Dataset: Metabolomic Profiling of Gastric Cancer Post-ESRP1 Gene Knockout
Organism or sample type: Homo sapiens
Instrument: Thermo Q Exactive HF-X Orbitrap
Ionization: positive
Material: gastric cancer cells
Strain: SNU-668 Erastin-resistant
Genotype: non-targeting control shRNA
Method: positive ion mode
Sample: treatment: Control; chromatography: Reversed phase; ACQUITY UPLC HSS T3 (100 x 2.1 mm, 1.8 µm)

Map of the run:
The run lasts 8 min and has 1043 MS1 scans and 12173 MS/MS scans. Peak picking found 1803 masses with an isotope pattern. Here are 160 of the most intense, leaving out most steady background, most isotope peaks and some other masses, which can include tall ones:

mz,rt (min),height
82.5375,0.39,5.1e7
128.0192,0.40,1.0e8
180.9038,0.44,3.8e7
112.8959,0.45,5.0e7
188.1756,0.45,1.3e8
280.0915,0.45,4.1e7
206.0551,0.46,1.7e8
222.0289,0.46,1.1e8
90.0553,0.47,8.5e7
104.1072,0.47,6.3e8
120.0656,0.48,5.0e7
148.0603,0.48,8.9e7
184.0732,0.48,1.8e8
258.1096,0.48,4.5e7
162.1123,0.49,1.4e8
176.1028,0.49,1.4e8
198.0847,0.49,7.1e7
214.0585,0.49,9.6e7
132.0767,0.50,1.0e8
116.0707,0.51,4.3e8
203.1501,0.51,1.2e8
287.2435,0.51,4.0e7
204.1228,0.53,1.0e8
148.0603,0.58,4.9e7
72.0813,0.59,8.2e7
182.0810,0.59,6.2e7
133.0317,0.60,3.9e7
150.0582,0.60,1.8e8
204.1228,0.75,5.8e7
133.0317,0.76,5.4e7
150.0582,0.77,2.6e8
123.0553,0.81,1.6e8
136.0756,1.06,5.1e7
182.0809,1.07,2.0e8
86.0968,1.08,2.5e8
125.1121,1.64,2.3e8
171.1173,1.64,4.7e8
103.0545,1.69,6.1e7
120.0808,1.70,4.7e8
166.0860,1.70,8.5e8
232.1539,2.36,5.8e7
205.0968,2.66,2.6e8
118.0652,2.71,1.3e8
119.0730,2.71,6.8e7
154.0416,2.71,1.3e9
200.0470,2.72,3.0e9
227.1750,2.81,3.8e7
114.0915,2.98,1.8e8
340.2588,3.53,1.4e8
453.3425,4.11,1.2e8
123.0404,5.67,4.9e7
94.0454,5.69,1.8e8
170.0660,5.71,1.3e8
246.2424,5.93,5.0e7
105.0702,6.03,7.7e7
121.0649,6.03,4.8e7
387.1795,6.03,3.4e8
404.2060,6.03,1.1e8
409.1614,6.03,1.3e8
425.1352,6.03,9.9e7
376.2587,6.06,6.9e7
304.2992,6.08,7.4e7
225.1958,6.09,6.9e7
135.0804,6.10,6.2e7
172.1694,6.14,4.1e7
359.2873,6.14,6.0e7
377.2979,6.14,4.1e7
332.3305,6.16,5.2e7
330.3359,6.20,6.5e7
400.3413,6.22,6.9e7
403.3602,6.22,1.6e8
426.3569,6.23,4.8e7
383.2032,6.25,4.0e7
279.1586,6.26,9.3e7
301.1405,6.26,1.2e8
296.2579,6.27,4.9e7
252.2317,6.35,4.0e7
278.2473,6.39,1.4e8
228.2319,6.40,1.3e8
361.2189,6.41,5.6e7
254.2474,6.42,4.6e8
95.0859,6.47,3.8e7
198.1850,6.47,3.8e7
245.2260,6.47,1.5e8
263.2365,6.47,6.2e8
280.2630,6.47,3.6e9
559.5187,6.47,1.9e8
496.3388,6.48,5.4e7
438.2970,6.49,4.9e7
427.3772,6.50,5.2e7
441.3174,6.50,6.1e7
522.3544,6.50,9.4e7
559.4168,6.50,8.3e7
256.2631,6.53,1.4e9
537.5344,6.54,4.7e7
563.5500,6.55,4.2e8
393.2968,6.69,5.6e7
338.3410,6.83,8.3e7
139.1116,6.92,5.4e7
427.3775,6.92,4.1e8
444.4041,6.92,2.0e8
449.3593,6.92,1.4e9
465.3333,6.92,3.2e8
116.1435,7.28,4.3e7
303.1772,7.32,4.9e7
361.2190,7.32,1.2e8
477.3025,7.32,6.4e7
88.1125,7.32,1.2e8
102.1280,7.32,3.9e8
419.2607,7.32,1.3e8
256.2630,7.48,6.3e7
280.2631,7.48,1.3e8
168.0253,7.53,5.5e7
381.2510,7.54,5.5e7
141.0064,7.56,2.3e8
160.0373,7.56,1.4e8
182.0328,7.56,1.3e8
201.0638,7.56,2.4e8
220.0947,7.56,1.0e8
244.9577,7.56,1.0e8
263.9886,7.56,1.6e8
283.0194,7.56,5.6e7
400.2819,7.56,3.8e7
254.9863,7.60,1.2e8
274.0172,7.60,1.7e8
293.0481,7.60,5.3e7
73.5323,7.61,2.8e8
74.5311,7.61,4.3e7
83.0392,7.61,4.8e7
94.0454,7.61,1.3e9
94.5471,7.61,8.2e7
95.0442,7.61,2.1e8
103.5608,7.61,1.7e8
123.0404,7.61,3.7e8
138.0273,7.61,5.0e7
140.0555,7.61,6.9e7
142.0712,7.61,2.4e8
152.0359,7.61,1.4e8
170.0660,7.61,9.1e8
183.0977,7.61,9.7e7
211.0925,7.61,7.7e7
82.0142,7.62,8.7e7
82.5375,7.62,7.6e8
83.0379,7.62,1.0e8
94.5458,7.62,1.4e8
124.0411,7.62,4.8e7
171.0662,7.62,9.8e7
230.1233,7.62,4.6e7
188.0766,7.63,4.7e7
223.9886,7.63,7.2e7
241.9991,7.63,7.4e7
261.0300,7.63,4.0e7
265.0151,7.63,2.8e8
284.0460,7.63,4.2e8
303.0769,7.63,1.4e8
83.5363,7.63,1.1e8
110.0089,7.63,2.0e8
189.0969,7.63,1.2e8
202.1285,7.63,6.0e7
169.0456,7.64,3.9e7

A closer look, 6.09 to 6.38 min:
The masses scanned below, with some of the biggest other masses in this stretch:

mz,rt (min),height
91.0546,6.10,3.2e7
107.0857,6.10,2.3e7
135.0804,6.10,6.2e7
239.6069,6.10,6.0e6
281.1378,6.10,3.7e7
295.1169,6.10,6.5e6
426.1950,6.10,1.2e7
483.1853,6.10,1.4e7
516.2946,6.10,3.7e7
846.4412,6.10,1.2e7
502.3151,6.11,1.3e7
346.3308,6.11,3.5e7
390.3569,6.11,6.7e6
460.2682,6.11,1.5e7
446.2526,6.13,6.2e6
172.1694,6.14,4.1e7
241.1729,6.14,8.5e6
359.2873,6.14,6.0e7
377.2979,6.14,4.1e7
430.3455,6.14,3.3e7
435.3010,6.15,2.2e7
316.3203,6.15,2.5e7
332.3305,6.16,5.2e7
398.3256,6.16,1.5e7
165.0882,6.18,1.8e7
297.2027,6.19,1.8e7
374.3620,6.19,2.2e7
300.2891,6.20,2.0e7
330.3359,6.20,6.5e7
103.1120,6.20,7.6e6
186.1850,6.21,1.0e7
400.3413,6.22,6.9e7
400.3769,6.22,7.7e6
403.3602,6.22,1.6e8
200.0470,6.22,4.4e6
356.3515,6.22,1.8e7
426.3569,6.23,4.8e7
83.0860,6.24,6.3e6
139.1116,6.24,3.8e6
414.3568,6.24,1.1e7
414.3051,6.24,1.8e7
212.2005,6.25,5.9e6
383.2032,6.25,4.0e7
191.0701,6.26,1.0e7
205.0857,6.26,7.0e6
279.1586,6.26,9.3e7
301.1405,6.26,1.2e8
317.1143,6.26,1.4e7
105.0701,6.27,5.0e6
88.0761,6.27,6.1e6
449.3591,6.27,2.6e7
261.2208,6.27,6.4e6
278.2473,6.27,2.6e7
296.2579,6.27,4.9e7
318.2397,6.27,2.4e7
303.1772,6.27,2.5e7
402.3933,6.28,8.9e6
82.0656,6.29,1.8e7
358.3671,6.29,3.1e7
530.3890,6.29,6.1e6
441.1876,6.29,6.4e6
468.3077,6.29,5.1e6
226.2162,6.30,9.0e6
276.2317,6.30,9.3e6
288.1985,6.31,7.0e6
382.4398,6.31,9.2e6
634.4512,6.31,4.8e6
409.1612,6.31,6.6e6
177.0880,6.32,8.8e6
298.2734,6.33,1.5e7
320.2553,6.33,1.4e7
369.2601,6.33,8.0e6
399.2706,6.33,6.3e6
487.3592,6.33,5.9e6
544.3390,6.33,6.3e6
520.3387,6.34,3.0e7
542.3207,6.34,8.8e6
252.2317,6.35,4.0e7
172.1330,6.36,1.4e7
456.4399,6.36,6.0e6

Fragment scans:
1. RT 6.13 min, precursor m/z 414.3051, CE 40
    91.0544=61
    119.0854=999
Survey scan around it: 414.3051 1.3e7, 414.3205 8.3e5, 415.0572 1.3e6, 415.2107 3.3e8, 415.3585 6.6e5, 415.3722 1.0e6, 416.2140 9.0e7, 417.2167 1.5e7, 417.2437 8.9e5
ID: Composition C19H44NO8+; not identified further. Another ion of the same compound would help confirm this.
Fragment ions:
  119.0854 C9H11+
  91.0544 C7H7+

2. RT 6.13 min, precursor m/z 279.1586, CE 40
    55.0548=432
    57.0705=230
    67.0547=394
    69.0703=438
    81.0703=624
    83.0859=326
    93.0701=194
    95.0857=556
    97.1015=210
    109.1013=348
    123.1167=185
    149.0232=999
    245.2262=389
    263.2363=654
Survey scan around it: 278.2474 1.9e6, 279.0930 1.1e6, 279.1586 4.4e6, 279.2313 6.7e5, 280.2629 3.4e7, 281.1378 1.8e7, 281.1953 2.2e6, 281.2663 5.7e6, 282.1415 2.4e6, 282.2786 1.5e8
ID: Likely formula C16H22O4 ([M+H]+, ion C16H23O4+). Class: Benzene and substituted derivatives.
Fragment ions:
  149.0232 C8H5O3+
  123.1167 C9H15+
  109.1013 C8H13+
  97.1015 C7H13+
  95.0857 C7H11+
  93.0701 C7H9+
  83.0859 C6H11+
  81.0703 C6H9+
  69.0703 C5H9+
  67.0547 C5H7+
  57.0705 C4H9+
  55.0548 C4H7+

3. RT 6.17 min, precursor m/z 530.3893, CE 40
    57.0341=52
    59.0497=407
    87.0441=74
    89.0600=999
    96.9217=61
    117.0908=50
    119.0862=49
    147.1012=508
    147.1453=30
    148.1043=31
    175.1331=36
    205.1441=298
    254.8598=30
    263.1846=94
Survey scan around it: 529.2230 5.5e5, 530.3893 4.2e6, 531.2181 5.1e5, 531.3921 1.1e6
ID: Likely formula C25H52O10 ([M+NH4]+, ion C25H56NO10+).
Fragment ions:
  263.1846 C13H27O5+
  205.1441 C10H21O4+
  147.1012 C7H15O3+
  119.0862 C9H11+
  117.0908 C6H13O2+
  89.0600 C4H9O2+
  87.0441 C4H7O2+
  59.0497 C3H7O+
  57.0341 C3H5O+
Ranked candidates for C25H52O10 [M+NH4]+:
  CC(CO)OCC(C)OCC(C)OCC(C)OCC(C)OCC(C)OCC(C)OCCOCCO (in silico) (8%)
  COCC(O)COC(C)COC(C)COC(C)COC(C)COC(C)COC(C)COC(C)CO (3%)
  other (89%)

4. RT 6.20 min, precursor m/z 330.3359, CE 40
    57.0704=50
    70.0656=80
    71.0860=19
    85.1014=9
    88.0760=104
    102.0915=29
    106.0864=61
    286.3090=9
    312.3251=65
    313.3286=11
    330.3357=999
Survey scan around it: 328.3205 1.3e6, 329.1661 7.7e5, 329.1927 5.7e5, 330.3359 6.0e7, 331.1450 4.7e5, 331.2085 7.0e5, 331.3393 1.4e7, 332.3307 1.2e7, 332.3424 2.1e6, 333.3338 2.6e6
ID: Composition C20H44NO2+; not identified further.
Fragment ions:
  330.3357 C20H44NO2+ (precursor)
  85.1014 C6H13+
  71.0860 C5H11+
  57.0704 C4H9+

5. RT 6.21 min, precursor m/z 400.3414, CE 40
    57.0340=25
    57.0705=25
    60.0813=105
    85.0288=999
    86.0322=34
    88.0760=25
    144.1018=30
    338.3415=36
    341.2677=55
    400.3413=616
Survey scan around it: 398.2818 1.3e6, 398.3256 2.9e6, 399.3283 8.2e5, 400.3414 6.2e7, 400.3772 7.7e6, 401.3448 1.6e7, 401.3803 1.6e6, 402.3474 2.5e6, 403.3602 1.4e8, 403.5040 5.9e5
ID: Composition C23H46NO4+; not identified further. Class: Fatty Acyls.
Fragment ions:
  400.3413 C23H46NO4+ (precursor)
  341.2677 C20H37O4+ (C3H9N lost)
  85.0288 C4H5O2+
  60.0813 C3H10N+

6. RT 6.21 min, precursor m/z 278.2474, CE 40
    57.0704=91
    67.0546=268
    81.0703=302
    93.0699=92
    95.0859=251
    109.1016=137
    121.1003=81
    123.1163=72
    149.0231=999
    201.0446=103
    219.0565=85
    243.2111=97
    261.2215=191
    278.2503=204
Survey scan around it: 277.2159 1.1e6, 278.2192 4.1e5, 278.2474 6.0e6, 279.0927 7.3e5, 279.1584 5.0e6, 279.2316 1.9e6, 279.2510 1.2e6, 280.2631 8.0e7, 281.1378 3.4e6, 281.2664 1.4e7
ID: Best ion formula, uncertain: C18H32NO+.
Fragment ions:
  278.2503 C18H32NO+ (precursor)
  261.2215 C18H29O+ (NH3 lost)
  243.2111 C18H27+ (H2O + NH3 lost)
  123.1163 C9H15+
  121.1003 C9H13+
  109.1016 C8H13+
  95.0859 C7H11+
  93.0699 C7H9+
  81.0703 C6H9+
  67.0546 C5H7+
  57.0704 C4H9+

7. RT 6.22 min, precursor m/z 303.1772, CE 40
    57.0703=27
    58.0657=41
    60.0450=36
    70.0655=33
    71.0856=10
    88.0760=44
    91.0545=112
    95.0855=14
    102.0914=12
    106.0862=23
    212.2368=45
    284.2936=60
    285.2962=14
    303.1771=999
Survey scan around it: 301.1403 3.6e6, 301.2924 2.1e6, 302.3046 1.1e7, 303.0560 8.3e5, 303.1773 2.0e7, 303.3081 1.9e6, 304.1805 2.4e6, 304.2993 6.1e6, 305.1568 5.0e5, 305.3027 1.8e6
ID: By mass alone: 106.0862 C4H12NO2+, 102.0914 C5H12NO+, 95.0855 C7H11+, 91.0545 C7H7+, 88.0760 C4H10NO+, 71.0856 C5H11+, 70.0655 C4H8N+, 60.0450 C2H6NO+, 58.0657 C3H8N+, 57.0703 C4H9+.

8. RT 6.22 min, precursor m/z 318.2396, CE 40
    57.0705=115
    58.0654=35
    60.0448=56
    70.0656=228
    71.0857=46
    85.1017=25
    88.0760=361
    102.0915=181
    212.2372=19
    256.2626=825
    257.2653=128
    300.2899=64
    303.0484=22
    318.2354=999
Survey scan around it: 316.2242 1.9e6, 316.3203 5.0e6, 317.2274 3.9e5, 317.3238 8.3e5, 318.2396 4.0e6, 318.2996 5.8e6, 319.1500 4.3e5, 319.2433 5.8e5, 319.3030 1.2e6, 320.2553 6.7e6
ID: By mass alone: 102.0915 C5H12NO+, 88.0760 C4H10NO+, 71.0857 C5H11+, 70.0656 C4H8N+, 60.0448 C2H6NO+, 57.0705 C4H9+. The spectrum may be mixed.

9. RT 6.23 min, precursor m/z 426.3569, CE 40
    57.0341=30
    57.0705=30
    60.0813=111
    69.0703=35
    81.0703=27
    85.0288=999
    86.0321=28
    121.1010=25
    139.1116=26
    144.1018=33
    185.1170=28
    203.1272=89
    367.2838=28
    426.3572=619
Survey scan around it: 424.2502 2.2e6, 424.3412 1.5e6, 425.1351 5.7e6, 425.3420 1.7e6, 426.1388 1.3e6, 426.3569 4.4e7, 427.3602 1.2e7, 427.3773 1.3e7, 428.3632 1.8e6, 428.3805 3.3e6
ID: Composition C25H48NO4+; not identified further. Class: Fatty Acyls.
Fragment ions:
  426.3572 C25H48NO4+ (precursor)
  203.1272 C10H19O4+
  85.0288 C4H5O2+
  60.0813 C3H10N+

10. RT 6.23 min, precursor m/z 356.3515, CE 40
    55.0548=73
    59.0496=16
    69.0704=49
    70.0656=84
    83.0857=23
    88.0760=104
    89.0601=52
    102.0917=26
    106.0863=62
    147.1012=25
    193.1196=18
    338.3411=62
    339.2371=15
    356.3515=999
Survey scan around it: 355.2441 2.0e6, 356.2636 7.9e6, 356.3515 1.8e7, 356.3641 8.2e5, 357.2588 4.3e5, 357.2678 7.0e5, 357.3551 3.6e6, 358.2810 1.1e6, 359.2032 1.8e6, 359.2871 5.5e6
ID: Composition C22H46NO2+; not identified further.
Fragment ions:
  356.3515 C22H46NO2+ (precursor)
  338.3411 C22H44NO+ (H2O lost)
  106.0863 C4H12NO2+
  102.0917 C5H12NO+
  88.0760 C4H10NO+
  83.0857 C6H11+
  70.0656 C4H8N+
  69.0704 C5H9+
  59.0496 C3H7O+
  55.0548 C4H7+

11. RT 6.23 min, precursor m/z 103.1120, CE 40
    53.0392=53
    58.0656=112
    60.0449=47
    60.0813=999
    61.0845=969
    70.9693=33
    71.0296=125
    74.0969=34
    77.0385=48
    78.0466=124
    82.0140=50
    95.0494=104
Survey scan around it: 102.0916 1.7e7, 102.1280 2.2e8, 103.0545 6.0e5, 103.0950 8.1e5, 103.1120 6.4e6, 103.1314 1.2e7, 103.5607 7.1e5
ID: Best ion formula, uncertain: C6H15O+. Another ion of the same compound would help confirm this. The spectrum may be mixed.

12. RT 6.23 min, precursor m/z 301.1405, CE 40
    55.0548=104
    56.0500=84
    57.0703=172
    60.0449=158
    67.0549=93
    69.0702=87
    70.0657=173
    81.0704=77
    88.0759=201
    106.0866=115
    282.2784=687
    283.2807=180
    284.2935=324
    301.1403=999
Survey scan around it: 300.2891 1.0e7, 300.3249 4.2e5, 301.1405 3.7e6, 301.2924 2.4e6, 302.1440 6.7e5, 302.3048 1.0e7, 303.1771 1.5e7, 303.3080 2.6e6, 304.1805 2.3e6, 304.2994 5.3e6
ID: Appears at about the same time as scan 2, and the two masses fit one molecule, C16H22O4, as [M+H]+ there and [M+Na]+ here. Without that clue: By mass alone: 106.0866 C4H12NO2+, 88.0759 C4H10NO+, 81.0704 C6H9+, 70.0657 C4H8N+, 69.0702 C5H9+, 60.0449 C2H6NO+, 57.0703 C4H9+, 56.0500 C3H6N+, 55.0548 C4H7+.

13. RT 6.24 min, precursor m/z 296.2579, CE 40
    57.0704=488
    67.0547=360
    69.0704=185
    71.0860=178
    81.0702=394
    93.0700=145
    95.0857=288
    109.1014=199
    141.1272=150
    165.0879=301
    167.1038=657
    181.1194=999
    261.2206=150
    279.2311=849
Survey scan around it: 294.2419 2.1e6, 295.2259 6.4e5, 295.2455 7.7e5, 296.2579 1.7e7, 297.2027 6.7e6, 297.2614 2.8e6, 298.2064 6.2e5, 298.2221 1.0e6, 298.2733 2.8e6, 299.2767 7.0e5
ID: Composition C18H34NO2+; not identified further.
Fragment ions:
  279.2311 C18H31O2+ (NH3 lost)
  261.2206 C18H29O+ (H2O + NH3 lost)
  141.1272 C9H17O+
  109.1014 C8H13+
  95.0857 C7H11+
  93.0700 C7H9+
  81.0702 C6H9+
  71.0860 C5H11+
  69.0704 C5H9+
  67.0547 C5H7+
  57.0704 C4H9+

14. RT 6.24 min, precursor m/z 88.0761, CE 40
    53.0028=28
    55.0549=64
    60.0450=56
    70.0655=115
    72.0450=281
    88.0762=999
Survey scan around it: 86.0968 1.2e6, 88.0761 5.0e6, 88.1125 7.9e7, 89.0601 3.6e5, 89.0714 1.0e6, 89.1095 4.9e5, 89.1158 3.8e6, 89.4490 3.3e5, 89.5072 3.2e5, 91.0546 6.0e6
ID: Likely formula C4H9NO ([M+H]+, ion C4H10NO+). The spectrum may be mixed.
Fragment ions:
  88.0762 C4H10NO+ (precursor)
  72.0450 C3H6NO+ (CH4 lost)
  70.0655 C4H8N+ (H2O lost)
  60.0450 C2H6NO+ (C2H4 lost)
Ranked candidates for C4H9NO [M+H]+:
  Butyramide, CCCC(N)=O (18%)
  Dimethylacetamide, CC(=O)N(C)C (15%)
  Isobutyramide, CC(C)C(N)=O (6%)
  3-aminobut-3-en-1-ol, C=C(N)CCO (6%)
  other (55%)

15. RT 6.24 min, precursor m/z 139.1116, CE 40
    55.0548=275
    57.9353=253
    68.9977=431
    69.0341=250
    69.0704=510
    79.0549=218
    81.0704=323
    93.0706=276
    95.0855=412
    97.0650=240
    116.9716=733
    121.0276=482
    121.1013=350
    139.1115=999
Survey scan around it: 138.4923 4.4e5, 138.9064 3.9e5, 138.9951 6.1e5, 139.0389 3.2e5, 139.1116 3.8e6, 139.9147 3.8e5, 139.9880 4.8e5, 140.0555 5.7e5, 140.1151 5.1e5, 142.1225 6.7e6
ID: Composition C9H15O+; not identified further.
Fragment ions:
  139.1115 C9H15O+ (precursor)
  121.1013 C9H13+ (H2O lost)
  97.0650 C6H9O+ (C3H6 lost)
  95.0855 C7H11+ (C2H4O lost)
  93.0706 C7H9+ (C2H6O lost)
  81.0704 C6H9+ (C3H6O lost)
  79.0549 C6H7+ (C3H8O lost)
  69.0704 C5H9+ (C4H6O lost)
  69.0341 C4H5O+ (C5H10 lost)
  55.0548 C4H7+ (C5H8O lost)
Ranked candidates for C9H14O [M+H]+:
  Trans,cis-2,6-Nonadienal, CCC=CCCC=CC=O (8%)
  other (92%)

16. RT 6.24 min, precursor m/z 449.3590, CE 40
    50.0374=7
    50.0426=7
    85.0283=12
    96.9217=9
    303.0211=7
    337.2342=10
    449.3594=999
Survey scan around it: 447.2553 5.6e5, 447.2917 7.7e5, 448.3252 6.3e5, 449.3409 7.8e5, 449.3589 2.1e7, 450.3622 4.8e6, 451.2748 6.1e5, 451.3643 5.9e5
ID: Best ion formula, uncertain: C26H50NaO4+. This scan alone may not settle the call.

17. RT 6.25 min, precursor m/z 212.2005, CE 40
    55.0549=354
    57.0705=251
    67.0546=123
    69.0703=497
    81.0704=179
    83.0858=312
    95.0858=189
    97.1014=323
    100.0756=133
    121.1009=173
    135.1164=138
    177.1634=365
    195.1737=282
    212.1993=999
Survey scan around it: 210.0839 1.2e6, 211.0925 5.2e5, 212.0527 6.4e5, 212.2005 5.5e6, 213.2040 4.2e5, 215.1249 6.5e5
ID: Neutral losses: NH3 to 195.1737, H2O + NH3 to 177.1634. By mass alone: 100.0756 C5H10NO+, 97.1014 C7H13+, 95.0858 C7H11+, 83.0858 C6H11+, 81.0704 C6H9+, 69.0703 C5H9+, 67.0546 C5H7+.

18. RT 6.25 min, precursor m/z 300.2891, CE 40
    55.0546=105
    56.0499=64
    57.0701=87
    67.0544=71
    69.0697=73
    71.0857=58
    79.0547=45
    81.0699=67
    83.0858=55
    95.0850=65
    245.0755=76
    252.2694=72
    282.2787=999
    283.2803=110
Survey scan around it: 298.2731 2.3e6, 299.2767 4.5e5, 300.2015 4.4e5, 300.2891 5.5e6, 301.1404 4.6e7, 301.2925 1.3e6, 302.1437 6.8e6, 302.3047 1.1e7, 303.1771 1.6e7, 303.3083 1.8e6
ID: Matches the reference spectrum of SPB 18:1;O2: C18H37NO2, ion [M+H]+. Compound class: sphingoid base.
Fragment ions:
  282.2787 C18H36NO+ (H2O lost)
  252.2694 C17H34N+ (CH4O2 lost)
  95.0850 C7H11+
  83.0858 C6H11+
  81.0699 C6H9+
  79.0547 C6H7+
  71.0857 C5H11+
  69.0697 C5H9+
  67.0544 C5H7+
  57.0701 C4H9+
  56.0499 C3H6N+
  55.0546 C4H7+

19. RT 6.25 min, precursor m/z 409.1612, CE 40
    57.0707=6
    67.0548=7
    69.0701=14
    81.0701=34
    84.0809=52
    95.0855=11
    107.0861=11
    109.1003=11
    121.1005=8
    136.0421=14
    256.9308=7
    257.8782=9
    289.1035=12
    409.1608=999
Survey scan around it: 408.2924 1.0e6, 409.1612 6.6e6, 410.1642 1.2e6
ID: By mass alone: 107.0861 C8H11+, 95.0855 C7H11+, 84.0809 C5H10N+, 81.0701 C6H9+, 69.0701 C5H9+, 67.0548 C5H7+.

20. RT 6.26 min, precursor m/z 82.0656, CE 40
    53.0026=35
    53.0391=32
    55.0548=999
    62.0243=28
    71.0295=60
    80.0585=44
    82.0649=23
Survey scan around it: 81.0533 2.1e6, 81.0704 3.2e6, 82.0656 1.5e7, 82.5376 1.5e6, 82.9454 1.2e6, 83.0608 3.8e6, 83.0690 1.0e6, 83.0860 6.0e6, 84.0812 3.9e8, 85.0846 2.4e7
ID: Best ion formula, uncertain: C5H8N+.
Fragment ions:
  55.0548 C4H7+ (HCN lost)

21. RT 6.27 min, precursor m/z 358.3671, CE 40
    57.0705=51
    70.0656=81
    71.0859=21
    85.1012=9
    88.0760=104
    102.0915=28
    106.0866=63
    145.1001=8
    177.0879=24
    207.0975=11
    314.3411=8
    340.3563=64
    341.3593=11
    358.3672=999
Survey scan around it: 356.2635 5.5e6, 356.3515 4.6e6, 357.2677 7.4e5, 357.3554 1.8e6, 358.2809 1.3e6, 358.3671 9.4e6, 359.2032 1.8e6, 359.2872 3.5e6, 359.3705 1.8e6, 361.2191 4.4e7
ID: Composition C22H48NO2+; not identified further.
Fragment ions:
  358.3672 C22H48NO2+ (precursor)
  314.3411 C20H44NO+ (C2H4O lost)
  85.1012 C6H13+
  71.0859 C5H11+
  57.0705 C4H9+

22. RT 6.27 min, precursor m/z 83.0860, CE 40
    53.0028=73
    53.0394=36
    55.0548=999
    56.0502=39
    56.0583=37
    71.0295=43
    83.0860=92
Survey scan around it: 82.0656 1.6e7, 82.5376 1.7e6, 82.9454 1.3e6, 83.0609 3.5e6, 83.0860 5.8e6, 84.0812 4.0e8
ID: Neutral losses: C2H4 to 55.0548. By mass alone: 55.0548 C4H7+. The spectrum may be mixed.

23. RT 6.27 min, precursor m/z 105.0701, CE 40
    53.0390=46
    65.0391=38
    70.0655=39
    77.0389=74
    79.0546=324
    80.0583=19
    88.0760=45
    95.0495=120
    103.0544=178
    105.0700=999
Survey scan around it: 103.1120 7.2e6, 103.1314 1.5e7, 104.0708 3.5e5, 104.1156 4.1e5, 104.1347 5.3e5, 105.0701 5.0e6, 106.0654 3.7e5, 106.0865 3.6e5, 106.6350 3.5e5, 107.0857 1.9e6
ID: Neutral losses: C2H4 to 77.0389. By mass alone: 103.0544 C8H7+, 79.0546 C6H7+, 77.0389 C6H5+, 65.0391 C5H5+, 53.0390 C4H5+.

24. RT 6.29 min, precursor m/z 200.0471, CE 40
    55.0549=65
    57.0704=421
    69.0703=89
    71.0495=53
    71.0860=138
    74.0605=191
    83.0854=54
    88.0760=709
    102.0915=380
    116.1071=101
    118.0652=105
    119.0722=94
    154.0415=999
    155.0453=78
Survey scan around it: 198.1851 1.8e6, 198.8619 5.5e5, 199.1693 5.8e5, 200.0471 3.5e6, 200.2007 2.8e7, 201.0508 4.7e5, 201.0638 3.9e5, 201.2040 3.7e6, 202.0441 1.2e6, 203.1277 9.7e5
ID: Likely formula C9H10ClNO2 ([M+H]+, ion C9H11ClNO2+).
Fragment ions:
  154.0415 C8H9ClN+ (CH2O2 lost)
  118.0652 C8H8N+ (CH3ClO2 lost)
  83.0854 C6H11+
  74.0605 C3H8NO+
  71.0495 C4H7O+
  69.0703 C5H9+
  57.0704 C4H9+
  55.0549 C4H7+
Ranked candidates for C9H10ClNO2 [M+H]+:
  Fenclonine, NC(Cc1ccc(Cl)cc1)C(=O)O (26%)
  2-Chloro-phenylalanine, NC(Cc1ccccc1Cl)C(=O)O (10%)
  3-chloro-phenylalanine, NC(Cc1cccc(Cl)c1)C(=O)O (10%)
  other (54%)

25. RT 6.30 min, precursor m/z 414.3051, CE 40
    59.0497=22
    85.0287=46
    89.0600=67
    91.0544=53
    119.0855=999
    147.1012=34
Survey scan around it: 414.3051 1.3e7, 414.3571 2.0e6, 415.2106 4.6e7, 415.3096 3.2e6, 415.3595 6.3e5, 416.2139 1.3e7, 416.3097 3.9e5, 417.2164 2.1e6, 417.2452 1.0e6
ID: Composition C19H44NO8+; not identified further. Another ion of the same compound would help confirm this.
Fragment ions:
  119.0855 C9H11+
  91.0544 C7H7+
  89.0600 C4H9O2+
  85.0287 C4H5O2+

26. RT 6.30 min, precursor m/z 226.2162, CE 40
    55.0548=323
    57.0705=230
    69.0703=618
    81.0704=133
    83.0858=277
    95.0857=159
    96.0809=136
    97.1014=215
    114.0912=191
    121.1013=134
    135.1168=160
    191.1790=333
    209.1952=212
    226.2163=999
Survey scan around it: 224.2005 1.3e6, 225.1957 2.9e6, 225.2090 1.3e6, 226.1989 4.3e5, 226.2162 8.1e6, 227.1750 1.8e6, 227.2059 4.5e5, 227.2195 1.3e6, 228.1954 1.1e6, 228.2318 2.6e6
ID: Level 3: related to FA 18:1 amide, with -C4H8 (-56.0626 Da). (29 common, 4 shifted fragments) Likely C14H27NO, observed as [M+H]+. Probably C4H8 fewer (shorter chain); the site is not known. The formula is firmer than the structure.
Fragment ions:
  226.2163 C14H28NO+ (precursor)
  191.1790 C14H23+ (H2O + NH3 lost)
  121.1013 C9H13+
  114.0912 C6H12NO+
  97.1014 C7H13+
  95.0857 C7H11+
  83.0858 C6H11+
  81.0704 C6H9+
  69.0703 C5H9+
  57.0705 C4H9+
  55.0548 C4H7+

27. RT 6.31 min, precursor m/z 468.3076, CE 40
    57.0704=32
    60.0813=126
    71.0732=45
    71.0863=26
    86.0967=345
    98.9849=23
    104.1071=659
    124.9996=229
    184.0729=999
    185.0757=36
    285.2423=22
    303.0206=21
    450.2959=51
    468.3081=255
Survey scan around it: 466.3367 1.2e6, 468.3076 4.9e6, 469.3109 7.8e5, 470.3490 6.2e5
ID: lysophosphatidylcholine; LPC 14:0; C22H46NO7P; [M+H]+.
Fragment ions:
  468.3081 C22H47NO7P+ (precursor)
  184.0729 C5H15NO4P+
  124.9996 C2H6O4P+
  104.1071 C5H14NO+
  86.0967 C5H12N+
  60.0813 C3H10N+

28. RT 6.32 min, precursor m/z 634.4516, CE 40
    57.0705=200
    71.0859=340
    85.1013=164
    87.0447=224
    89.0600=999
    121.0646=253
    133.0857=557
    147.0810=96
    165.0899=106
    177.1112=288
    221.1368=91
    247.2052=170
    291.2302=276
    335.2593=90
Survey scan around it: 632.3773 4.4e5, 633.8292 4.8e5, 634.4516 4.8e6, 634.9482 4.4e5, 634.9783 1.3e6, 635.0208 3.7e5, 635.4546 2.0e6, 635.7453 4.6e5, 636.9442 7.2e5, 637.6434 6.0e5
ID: [M+NH4]+ of Nonoxynol-9 (C33H60O10); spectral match. C(COCCOCCOCCOCCOCCOCCOCCOc1ccc(CCCCCCCCC)cc1)OCCO Stereochemistry is not determined. Class: Benzenoids > Phenol ethers.
Fragment ions:
  335.2593 C21H35O3+ (*CCOCCOCCOc1ccc(CCCCCCCCC)cc1)
  247.2052 C17H27O+ (*CCOc1ccc(CCCCCCCCC)cc1)
  147.0810 C10H11O+
  133.0857 C6H13O3+ (*CCOCCOCCO)
  121.0646 C8H9O+
  89.0600 C4H9O2+ (*CCOCCO)
  87.0447 C4H7O2+
  85.1013 C6H13+ (*CCCCCC)
  71.0859 C5H11+ (*CCCCC)
  57.0705 C4H9+ (*CCCC)

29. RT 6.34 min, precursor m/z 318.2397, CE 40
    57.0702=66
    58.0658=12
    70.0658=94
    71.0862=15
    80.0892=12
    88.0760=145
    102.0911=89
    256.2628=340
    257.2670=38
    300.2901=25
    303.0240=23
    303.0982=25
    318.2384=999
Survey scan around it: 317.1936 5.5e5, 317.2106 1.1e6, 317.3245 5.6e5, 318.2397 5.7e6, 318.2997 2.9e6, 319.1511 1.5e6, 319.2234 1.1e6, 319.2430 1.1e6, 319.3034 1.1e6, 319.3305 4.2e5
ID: Appears at about the same time as scan 13, and the two masses fit one molecule, C18H33NO2, as [M+H]+ there and [M+Na]+ here. Without that clue: By mass alone: 102.0911 C5H12NO+, 88.0760 C4H10NO+, 57.0702 C4H9+.

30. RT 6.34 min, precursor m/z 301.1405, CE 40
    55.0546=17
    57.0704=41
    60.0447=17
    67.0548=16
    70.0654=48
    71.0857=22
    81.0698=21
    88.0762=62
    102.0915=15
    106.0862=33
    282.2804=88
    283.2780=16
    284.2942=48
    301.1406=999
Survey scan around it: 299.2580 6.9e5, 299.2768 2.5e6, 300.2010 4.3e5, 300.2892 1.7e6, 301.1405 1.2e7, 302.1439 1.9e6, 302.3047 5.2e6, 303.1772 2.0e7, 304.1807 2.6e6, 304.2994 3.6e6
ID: This mass peaks at the same time as that of scan 2, and the two masses fit one molecule, C16H22O4, as [M+H]+ there and [M+Na]+ here. Without that clue: By mass alone: 106.0862 C4H12NO2+, 102.0915 C5H12NO+, 88.0762 C4H10NO+, 81.0698 C6H9+, 71.0857 C5H11+, 70.0654 C4H8N+, 67.0548 C5H7+, 60.0447 C2H6NO+, 57.0704 C4H9+, 55.0546 C4H7+.

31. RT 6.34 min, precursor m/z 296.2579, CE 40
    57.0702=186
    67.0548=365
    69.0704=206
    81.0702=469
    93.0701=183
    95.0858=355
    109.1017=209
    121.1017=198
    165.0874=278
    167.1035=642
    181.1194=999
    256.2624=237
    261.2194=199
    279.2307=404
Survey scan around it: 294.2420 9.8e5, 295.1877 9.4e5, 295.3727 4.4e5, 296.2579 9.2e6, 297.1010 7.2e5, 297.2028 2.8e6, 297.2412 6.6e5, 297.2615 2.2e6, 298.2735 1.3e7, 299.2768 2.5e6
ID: Composition C18H34NO2+; not identified further.
Fragment ions:
  121.1017 C9H13+
  109.1017 C8H13+
  95.0858 C7H11+
  93.0701 C7H9+
  81.0702 C6H9+
  69.0704 C5H9+
  67.0548 C5H7+
  57.0702 C4H9+

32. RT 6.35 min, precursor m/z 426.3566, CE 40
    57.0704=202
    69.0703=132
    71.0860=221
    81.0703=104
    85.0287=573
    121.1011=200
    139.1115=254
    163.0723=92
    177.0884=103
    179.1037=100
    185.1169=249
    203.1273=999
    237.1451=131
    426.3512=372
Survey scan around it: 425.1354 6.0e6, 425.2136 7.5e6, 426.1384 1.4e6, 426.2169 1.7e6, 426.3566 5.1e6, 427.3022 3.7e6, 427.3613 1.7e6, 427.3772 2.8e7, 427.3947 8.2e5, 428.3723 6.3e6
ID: Best ion formula, uncertain: C25H48NO4+. Class: Fatty Acyls.
Fragment ions:
  203.1273 C10H19O4+
  185.1169 C10H17O3+
  139.1115 C9H15O+
  121.1011 C9H13+
  85.0287 C4H5O2+
  81.0703 C6H9+
  71.0860 C5H11+
  69.0703 C5H9+
  57.0704 C4H9+

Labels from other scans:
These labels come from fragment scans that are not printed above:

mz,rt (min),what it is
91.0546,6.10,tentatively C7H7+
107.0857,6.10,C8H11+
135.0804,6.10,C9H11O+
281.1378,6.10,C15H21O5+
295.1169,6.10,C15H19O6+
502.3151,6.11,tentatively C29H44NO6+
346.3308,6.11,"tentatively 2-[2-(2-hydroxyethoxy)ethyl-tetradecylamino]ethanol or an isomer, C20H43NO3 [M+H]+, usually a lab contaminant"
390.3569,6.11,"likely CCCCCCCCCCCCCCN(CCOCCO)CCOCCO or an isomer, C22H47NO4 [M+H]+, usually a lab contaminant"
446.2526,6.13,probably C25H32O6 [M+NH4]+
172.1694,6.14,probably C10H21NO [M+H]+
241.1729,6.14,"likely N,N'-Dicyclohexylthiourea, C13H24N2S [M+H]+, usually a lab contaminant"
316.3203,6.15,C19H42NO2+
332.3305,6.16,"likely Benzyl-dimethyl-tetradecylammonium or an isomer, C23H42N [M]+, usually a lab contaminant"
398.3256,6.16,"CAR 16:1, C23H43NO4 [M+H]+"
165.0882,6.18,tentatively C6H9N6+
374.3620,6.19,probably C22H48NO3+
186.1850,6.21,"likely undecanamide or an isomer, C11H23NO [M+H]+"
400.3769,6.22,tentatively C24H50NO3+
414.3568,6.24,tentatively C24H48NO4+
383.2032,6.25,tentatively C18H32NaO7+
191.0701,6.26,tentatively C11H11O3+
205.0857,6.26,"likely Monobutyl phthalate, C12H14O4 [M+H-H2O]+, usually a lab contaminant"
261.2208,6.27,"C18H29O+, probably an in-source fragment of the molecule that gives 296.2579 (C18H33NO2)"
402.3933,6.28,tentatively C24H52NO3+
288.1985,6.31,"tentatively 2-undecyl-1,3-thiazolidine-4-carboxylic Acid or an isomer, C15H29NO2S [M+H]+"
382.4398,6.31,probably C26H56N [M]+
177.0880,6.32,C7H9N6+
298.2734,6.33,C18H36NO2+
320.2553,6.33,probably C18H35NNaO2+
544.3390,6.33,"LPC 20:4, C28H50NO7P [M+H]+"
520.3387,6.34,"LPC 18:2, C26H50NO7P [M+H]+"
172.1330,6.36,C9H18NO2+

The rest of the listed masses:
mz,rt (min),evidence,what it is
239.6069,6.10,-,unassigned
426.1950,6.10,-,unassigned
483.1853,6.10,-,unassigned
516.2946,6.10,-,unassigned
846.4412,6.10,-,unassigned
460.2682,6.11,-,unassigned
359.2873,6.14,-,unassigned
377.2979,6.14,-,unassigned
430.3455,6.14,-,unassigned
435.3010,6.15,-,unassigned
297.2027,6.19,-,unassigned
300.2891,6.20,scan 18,"putatively SPB 18:1;O2, C18H37NO2 [M+H]+"
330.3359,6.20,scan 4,C20H44NO2+
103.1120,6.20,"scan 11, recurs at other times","tentatively C6H15O+ (the spectrum may be mixed) (perhaps background, or a peak's tail)"
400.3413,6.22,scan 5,C23H46NO4+
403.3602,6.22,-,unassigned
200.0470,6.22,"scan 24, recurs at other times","probably C9H10ClNO2 [M+H]+ (perhaps background, or a peak's tail)"
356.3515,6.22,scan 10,C22H46NO2+
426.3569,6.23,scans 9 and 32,C25H48NO4+
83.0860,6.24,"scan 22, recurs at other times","unassigned (perhaps background, or a peak's tail)"
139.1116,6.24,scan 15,C9H15O+
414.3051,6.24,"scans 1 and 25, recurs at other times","probably C19H44NO8+ (perhaps background, or a peak's tail)"
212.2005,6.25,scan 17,unassigned
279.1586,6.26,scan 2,probably C16H22O4 [M+H]+
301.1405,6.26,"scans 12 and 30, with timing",probably [M+Na]+ of the molecule that gives 279.1586 (C16H22O4)
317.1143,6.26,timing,probably [M+K]+ of the molecule that gives 279.1586 (C16H22O4)
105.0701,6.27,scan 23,unassigned
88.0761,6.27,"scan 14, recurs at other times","probably C4H9NO [M+H]+ (the spectrum may be mixed) (perhaps background, or a peak's tail)"
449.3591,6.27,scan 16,tentatively C26H50NaO4+
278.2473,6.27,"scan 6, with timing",probably [M+H-H2O]+ of the molecule that gives 296.2579 (C18H33NO2)
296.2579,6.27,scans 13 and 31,"C18H34NO2+, which with 318.2397, 278.2473 and 261.2208 fits [M+H]+ of C18H33NO2"
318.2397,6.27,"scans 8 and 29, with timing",probably [M+Na]+ of the molecule that gives 296.2579 (C18H33NO2)
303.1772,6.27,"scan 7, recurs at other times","unassigned (perhaps background, or a peak's tail)"
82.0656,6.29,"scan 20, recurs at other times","tentatively C5H8N+ (perhaps background, or a peak's tail)"
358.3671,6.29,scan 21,C22H48NO2+
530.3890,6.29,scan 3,probably C25H52O10 [M+NH4]+
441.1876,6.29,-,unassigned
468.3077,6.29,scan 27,"LPC 14:0, C22H46NO7P [M+H]+"
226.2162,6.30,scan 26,probably C14H27NO [M+H]+
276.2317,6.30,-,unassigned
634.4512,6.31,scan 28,"putatively Nonoxynol-9, C33H60O10 [M+NH4]+, usually a lab contaminant"
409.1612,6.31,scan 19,unassigned
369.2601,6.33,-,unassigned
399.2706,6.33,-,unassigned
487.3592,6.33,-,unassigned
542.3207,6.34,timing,probably [M+Na]+ of the molecule that gives 520.3387 (LPC 18:2)
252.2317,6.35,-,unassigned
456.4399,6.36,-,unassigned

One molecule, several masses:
- At 6.26 min, 3 masses probably come from one molecule, C16H22O4: 279.1586 [M+H]+, 301.1405 [M+Na]+ and 317.1143 [M+K]+.
- At 6.27 min, 4 masses probably come from one molecule, C18H33NO2: 296.2579 [M+H]+, 318.2397 [M+Na]+, 278.2473 [M+H-H2O]+ and 261.2208 fragment.
- At 6.34 min, 2 masses probably come from one molecule, LPC 18:2 (C26H50NO7P): 520.3387 [M+H]+ and 542.3207 [M+Na]+.